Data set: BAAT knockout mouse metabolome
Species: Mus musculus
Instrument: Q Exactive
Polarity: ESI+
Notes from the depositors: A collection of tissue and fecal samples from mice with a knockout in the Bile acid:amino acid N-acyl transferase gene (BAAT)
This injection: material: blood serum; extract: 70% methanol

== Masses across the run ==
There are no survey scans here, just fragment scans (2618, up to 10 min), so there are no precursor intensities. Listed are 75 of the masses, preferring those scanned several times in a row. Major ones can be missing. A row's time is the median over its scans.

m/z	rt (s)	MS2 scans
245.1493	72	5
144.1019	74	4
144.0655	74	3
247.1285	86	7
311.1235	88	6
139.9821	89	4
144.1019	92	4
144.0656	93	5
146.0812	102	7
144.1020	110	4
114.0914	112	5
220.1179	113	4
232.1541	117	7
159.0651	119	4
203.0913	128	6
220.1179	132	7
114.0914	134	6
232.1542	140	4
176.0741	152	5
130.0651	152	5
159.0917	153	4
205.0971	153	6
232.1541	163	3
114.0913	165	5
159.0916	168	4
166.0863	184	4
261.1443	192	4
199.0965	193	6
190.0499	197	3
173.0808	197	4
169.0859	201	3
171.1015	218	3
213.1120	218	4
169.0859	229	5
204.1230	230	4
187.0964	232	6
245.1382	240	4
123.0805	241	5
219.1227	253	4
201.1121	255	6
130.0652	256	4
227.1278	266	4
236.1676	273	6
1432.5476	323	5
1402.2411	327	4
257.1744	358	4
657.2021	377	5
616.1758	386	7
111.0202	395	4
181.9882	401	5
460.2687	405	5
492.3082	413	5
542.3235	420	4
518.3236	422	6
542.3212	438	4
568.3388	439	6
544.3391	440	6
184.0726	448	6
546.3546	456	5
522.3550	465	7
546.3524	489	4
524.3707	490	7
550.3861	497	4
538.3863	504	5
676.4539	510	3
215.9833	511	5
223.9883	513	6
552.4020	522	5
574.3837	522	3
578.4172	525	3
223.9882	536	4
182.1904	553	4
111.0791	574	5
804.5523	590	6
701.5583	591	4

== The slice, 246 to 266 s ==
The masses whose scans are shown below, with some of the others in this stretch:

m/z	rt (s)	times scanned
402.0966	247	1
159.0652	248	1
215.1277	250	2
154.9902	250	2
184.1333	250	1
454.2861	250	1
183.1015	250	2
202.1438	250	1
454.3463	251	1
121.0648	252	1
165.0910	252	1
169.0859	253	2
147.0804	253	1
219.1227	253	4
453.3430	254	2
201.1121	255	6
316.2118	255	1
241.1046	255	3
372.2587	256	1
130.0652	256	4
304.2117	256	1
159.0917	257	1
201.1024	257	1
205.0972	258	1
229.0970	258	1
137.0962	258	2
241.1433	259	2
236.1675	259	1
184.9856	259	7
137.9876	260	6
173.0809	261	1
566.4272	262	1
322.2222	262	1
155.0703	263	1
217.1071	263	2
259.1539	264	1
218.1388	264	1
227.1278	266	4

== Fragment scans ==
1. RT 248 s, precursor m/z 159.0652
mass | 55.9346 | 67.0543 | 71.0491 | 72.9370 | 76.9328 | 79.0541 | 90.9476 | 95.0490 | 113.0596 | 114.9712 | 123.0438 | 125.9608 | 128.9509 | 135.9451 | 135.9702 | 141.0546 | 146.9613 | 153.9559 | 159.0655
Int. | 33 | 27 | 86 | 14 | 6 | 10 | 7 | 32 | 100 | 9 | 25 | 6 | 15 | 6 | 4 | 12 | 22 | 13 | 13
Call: Likely formula C7H10O4 ([M+H]+, ion C7H11O4+). Estimated probability 0.83.
Peak assignments:
67.0543 C5H7+
71.0491 C4H7O+
79.0541 C6H7+
95.0490 C6H7O+
113.0596 C6H9O2+
123.0438 C7H7O2+
141.0546 C7H9O3+
159.0655 precursor

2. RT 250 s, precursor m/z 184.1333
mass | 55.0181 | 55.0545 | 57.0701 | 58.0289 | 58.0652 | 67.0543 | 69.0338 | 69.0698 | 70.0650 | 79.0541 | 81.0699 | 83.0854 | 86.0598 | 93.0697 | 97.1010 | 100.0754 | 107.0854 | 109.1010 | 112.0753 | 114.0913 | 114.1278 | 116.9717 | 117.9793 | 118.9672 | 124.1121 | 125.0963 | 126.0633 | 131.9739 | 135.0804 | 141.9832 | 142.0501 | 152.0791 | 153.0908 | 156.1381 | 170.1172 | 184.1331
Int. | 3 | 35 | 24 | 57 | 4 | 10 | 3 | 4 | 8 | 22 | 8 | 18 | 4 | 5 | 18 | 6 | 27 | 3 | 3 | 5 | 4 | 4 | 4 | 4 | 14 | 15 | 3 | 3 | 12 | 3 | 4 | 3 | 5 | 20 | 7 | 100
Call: Likely 9-(methylamino)-9-oxononanoic acid, CNC(=O)CCCCCCCC(=O)O (C10H19NO3, [M+H-H2O]+). Estimated probability 0.73.
Possible structures for C10H19NO3 [M+H-H2O]+ (probability):
9-(methylamino)-9-oxononanoic acid, CNC(=O)CCCCCCCC(=O)O (73%)
other (27%)
Peak assignments:
55.0181 C3H3O+
55.0545 C4H7+
57.0701 C4H9+
58.0289 C2H4NO+
58.0652 C3H8N+
67.0543 C5H7+
69.0338 C4H5O+
69.0698 C5H9+
70.0650 C4H8N+
79.0541 C6H7+
81.0699 C6H9+
83.0854 C6H11+
86.0598 C4H8NO+ from *CCC(=O)NC
93.0697 C7H9+
97.1010 C7H13+
100.0754 C5H10NO+ from *CCCC(=O)NC
107.0854 C8H11+
109.1010 C8H13+
112.0753 C6H10NO+
114.0913 C6H12NO+ from *CCCCC(=O)NC
114.1278 C7H16N+
124.1121 C8H14N+
125.0963 C8H13O+
135.0804 C9H11O+
153.0908 C9H13O2+
156.1381 C9H18NO+
170.1172 C9H16NO2+
184.1331 precursor

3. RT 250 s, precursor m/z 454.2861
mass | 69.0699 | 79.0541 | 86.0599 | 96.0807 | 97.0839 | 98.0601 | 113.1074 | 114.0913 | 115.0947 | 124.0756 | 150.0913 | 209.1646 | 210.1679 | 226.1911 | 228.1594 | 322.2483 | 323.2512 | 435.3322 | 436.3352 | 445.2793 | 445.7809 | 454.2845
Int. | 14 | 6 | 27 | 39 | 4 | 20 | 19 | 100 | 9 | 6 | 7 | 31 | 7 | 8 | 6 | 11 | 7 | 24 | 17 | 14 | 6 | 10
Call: Low-mass fragments fit 150.0913 C9H12NO+, 124.0756 C7H10NO+, 114.0913 C6H12NO+, 113.1074 C6H13N2+, 98.0601 C5H8NO+, 96.0807 C6H10N+, 86.0599 C4H8NO+, 79.0541 C6H7+, 69.0699 C5H9+. No formula scored well. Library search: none.

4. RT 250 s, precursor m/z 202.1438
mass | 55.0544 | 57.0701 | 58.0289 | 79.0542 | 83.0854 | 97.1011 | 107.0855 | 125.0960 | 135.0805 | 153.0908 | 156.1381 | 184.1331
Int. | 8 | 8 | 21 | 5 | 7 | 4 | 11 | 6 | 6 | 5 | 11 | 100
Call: Appears at about the same time as scan 2, and the two masses fit one molecule, C10H19NO3, as [M+H-H2O]+ there and [M+H]+ here. Likely 9-(methylamino)-9-oxononanoic acid, CNC(=O)CCCCCCCC(=O)O (C10H19NO3, [M+H]+). Estimated probability 0.74. Class: Fatty Acyls.
Possible structures for C10H19NO3 [M+H]+ (probability):
9-(methylamino)-9-oxononanoic acid, CNC(=O)CCCCCCCC(=O)O (74%)
other (26%)
Peak assignments:
55.0544 C4H7+
57.0701 C4H9+
58.0289 C2H4NO+
79.0542 C6H7+
83.0854 C6H11+
97.1011 C7H13+
107.0855 C8H11+
125.0960 C8H13O+
135.0805 C9H11O+
153.0908 C9H13O2+
156.1381 C9H18NO+
184.1331 C10H18NO2+

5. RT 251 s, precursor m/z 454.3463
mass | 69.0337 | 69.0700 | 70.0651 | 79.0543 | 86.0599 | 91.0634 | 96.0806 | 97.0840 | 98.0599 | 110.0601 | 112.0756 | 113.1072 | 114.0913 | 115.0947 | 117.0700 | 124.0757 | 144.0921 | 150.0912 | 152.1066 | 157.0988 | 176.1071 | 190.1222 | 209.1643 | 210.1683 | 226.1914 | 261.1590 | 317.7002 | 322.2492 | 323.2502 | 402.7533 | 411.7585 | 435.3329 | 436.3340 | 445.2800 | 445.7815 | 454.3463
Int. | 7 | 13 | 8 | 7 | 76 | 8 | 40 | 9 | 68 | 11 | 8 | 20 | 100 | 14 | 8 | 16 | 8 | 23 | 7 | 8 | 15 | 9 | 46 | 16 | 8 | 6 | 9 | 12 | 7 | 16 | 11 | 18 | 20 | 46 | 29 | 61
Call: Low-mass fragments fit 152.1066 C9H14NO+, 150.0912 C9H12NO+, 124.0757 C7H10NO+, 117.0700 C9H9+, 114.0913 C6H12NO+, 113.1072 C6H13N2+, 112.0756 C6H10NO+, 110.0601 C6H8NO+, 98.0599 C5H8NO+, 96.0806 C6H10N+, 86.0599 C4H8NO+, 79.0543 C6H7+, 70.0651 C4H8N+, 69.0700 C5H9+, 69.0337 C4H5O+. No formula scored well. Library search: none.

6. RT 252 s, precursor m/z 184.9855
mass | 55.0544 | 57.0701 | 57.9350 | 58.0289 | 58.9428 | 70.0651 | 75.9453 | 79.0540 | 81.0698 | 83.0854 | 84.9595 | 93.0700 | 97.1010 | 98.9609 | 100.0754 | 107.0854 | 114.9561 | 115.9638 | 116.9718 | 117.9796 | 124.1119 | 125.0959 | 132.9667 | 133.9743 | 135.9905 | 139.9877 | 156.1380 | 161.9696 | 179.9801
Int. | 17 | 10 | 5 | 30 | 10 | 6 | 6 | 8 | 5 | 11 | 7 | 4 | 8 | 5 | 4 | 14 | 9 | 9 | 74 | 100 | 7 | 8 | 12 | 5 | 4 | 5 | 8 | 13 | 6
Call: Likely inorganic or metal-containing ion. This scan alone may not settle the call. Estimated probability 0.78.

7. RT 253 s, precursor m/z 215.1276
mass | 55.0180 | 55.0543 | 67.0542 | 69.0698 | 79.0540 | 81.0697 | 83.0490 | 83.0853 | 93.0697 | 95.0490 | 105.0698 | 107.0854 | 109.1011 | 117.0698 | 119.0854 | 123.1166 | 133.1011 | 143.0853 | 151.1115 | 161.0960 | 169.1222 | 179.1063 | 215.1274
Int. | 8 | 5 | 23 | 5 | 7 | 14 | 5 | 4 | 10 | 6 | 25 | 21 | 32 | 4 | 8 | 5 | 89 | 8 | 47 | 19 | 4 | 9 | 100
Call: A weak lead: FA 11:2;O2, C11H18O4, [M+H]+. Estimated probability 0.59.
Peak assignments:
55.0180 C3H3O+
55.0543 C4H7+
67.0542 C5H7+
69.0698 C5H9+
79.0540 C6H7+
81.0697 C6H9+
83.0490 C5H7O+
83.0853 C6H11+
93.0697 C7H9+
95.0490 C6H7O+
105.0698 C8H9+
107.0854 C8H11+
109.1011 C8H13+
117.0698 C9H9+
119.0854 C9H11+
123.1166 C9H15+
133.1011 C10H13+
143.0853 C11H11+
151.1115 C10H15O+
161.0960 C11H13O+
169.1222 C10H17O2+
179.1063 C11H15O2+
215.1274 precursor

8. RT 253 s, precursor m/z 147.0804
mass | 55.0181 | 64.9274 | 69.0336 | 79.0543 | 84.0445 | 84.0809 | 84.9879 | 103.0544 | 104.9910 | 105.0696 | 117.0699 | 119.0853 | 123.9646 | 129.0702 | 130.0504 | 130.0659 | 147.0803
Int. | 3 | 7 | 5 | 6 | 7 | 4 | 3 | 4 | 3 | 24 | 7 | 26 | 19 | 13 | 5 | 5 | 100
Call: Losses from the precursor: H2O to 129.0702, CO to 119.0853, CH2O to 117.0699, C2H2O to 105.0696. Low-mass fragments fit 129.0702 C10H9+, 119.0853 C9H11+, 117.0699 C9H9+, 105.0696 C8H9+, 103.0544 C8H7+, 84.0809 C5H10N+, 79.0543 C6H7+, 69.0336 C4H5O+, 55.0181 C3H3O+. No formula scored well. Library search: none.

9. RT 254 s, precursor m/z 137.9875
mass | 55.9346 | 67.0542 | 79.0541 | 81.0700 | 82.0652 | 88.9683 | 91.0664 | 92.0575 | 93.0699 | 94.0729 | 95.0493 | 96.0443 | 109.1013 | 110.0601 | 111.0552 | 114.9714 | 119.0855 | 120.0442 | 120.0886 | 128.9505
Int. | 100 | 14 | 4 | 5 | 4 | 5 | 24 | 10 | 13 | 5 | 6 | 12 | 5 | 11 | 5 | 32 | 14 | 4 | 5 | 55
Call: Likely inorganic or metal-containing ion. Estimated probability 0.80.

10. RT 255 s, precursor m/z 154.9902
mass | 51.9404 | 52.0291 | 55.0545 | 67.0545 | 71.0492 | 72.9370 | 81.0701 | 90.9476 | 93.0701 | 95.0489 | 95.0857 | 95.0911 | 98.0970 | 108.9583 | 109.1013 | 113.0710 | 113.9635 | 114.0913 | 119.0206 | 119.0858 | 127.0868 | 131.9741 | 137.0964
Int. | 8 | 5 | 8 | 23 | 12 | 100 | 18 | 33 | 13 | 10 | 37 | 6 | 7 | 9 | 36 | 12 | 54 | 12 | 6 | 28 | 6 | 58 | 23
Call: Reads as iron adduct ion (FeC4H7N2O+). This scan alone may not settle the call. Estimated probability 0.94.

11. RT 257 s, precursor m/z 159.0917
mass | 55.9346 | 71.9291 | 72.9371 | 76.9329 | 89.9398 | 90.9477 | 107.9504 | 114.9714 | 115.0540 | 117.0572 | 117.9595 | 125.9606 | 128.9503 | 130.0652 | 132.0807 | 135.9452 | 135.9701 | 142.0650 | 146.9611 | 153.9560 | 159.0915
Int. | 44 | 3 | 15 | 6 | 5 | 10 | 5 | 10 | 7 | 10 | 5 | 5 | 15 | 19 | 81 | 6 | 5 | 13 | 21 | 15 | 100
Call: Ion formula probably C10H11N2+. Possibly formed in the source.

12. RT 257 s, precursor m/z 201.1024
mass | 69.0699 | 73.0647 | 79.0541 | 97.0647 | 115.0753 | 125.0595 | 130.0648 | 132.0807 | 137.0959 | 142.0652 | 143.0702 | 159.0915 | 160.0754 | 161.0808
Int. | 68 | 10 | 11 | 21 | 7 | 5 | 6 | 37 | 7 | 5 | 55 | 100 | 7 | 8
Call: The ion is C12H13N2O+. This scan alone may not settle the call. Estimated probability 0.97.
Peak assignments:
69.0699 C5H9+
73.0647 C4H9O+
79.0541 C6H7+
97.0647 C6H9O+
130.0648 C9H8N+
132.0807 C9H10N+
142.0652 C10H8N+
159.0915 C10H11N2+
160.0754 C10H10NO+

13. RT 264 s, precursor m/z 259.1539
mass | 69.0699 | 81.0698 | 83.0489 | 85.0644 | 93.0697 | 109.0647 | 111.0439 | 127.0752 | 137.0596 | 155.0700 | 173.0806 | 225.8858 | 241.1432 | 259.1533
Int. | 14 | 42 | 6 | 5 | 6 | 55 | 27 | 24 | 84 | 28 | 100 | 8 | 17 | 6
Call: The ion is C13H23O5+. Estimated probability 0.99.
Peak assignments:
69.0699 C5H9+
81.0698 C6H9+
83.0489 C5H7O+
85.0644 C5H9O+
93.0697 C7H9+
109.0647 C7H9O+
111.0439 C6H7O2+
127.0752 C7H11O2+
137.0596 C8H9O2+
155.0700 C8H11O3+
173.0806 C8H13O4+
241.1432 C13H21O4+
259.1533 precursor

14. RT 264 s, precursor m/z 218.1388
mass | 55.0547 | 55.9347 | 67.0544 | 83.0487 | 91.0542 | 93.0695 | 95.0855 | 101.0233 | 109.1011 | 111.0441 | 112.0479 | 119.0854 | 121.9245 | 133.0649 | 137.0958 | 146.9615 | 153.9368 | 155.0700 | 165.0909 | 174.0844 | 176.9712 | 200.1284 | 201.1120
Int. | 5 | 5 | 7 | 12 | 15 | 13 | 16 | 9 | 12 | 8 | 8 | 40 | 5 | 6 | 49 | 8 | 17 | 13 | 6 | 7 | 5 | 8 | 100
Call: The ion is C10H20NO4+. Estimated probability 1.00.
Peak assignments:
55.0547 C4H7+
67.0544 C5H7+
83.0487 C5H7O+
91.0542 C7H7+
93.0695 C7H9+
95.0855 C7H11+
101.0233 C4H5O3+
109.1011 C8H13+
111.0441 C6H7O2+
119.0854 C9H11+
133.0649 C9H9O+
137.0958 C9H13O+
155.0700 C8H11O3+
165.0909 C10H13O2+
200.1284 C10H18NO3+
201.1120 C10H17O4+

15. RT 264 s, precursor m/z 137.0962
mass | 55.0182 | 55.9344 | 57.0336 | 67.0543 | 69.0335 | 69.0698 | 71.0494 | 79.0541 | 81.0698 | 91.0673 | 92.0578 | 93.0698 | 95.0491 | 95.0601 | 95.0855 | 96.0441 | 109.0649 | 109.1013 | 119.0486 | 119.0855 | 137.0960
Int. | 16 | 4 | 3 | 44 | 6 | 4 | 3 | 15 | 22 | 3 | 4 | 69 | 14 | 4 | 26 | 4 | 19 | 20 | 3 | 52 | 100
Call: The ion is C9H13O+. Estimated probability 1.00.
Peak assignments:
55.0182 C3H3O+
57.0336 C3H5O+
67.0543 C5H7+
69.0335 C4H5O+
69.0698 C5H9+
71.0494 C4H7O+
79.0541 C6H7+
81.0698 C6H9+
93.0698 C7H9+
95.0491 C6H7O+
95.0855 C7H11+
109.0649 C7H9O+
109.1013 C8H13+
119.0855 C9H11+
137.0960 precursor

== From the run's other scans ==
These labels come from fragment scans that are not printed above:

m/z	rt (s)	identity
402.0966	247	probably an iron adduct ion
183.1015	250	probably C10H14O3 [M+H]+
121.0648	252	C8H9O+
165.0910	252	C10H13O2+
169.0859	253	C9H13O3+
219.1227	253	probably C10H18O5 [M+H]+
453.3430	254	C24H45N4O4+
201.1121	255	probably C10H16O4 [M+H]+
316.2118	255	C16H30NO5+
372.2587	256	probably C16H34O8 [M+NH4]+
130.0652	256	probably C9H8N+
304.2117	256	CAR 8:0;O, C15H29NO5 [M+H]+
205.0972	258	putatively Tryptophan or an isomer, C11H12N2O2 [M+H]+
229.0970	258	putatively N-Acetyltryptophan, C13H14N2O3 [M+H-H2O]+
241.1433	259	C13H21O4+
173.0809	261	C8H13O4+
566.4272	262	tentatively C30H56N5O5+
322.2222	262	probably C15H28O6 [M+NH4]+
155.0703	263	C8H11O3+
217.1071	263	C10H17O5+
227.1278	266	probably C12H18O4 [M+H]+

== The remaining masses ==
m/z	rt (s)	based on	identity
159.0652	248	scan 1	probably C7H10O4 [M+H]+
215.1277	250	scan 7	tentatively FA 11:2;O2, C11H18O4 [M+H]+
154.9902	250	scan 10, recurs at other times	probably an iron adduct ion (perhaps background, or a peak's tail)
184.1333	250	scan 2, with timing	probably [M+H-H2O]+ of the molecule that gives 202.1438 (likely 9-(methylamino)-9-oxononanoic acid)
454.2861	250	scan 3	not assigned
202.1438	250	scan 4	likely 9-(methylamino)-9-oxononanoic acid, C10H19NO3 [M+H]+
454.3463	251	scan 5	not assigned
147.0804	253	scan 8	not assigned
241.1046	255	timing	probably [M+Na]+ of the molecule that gives 219.1227 (C10H18O5)
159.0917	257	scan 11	tentatively C10H11N2+
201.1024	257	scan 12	probably C12H13N2O+
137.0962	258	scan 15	C9H13O+
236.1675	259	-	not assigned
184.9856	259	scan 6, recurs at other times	probably an inorganic or metal-containing ion (perhaps background, or a peak's tail)
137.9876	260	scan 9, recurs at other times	probably an inorganic or metal-containing ion (perhaps background, or a peak's tail)
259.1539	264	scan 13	C13H23O5+
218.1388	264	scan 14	C10H20NO4+

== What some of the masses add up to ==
- At 250 s, 2 masses probably come from one molecule, likely 9-(methylamino)-9-oxononanoic acid (C10H19NO3): 202.1438 [M+H]+ and 184.1333 [M+H-H2O]+.
- At 253 s, 2 masses probably come from one molecule, C10H18O5: 219.1227 [M+H]+ and 241.1046 [M+Na]+.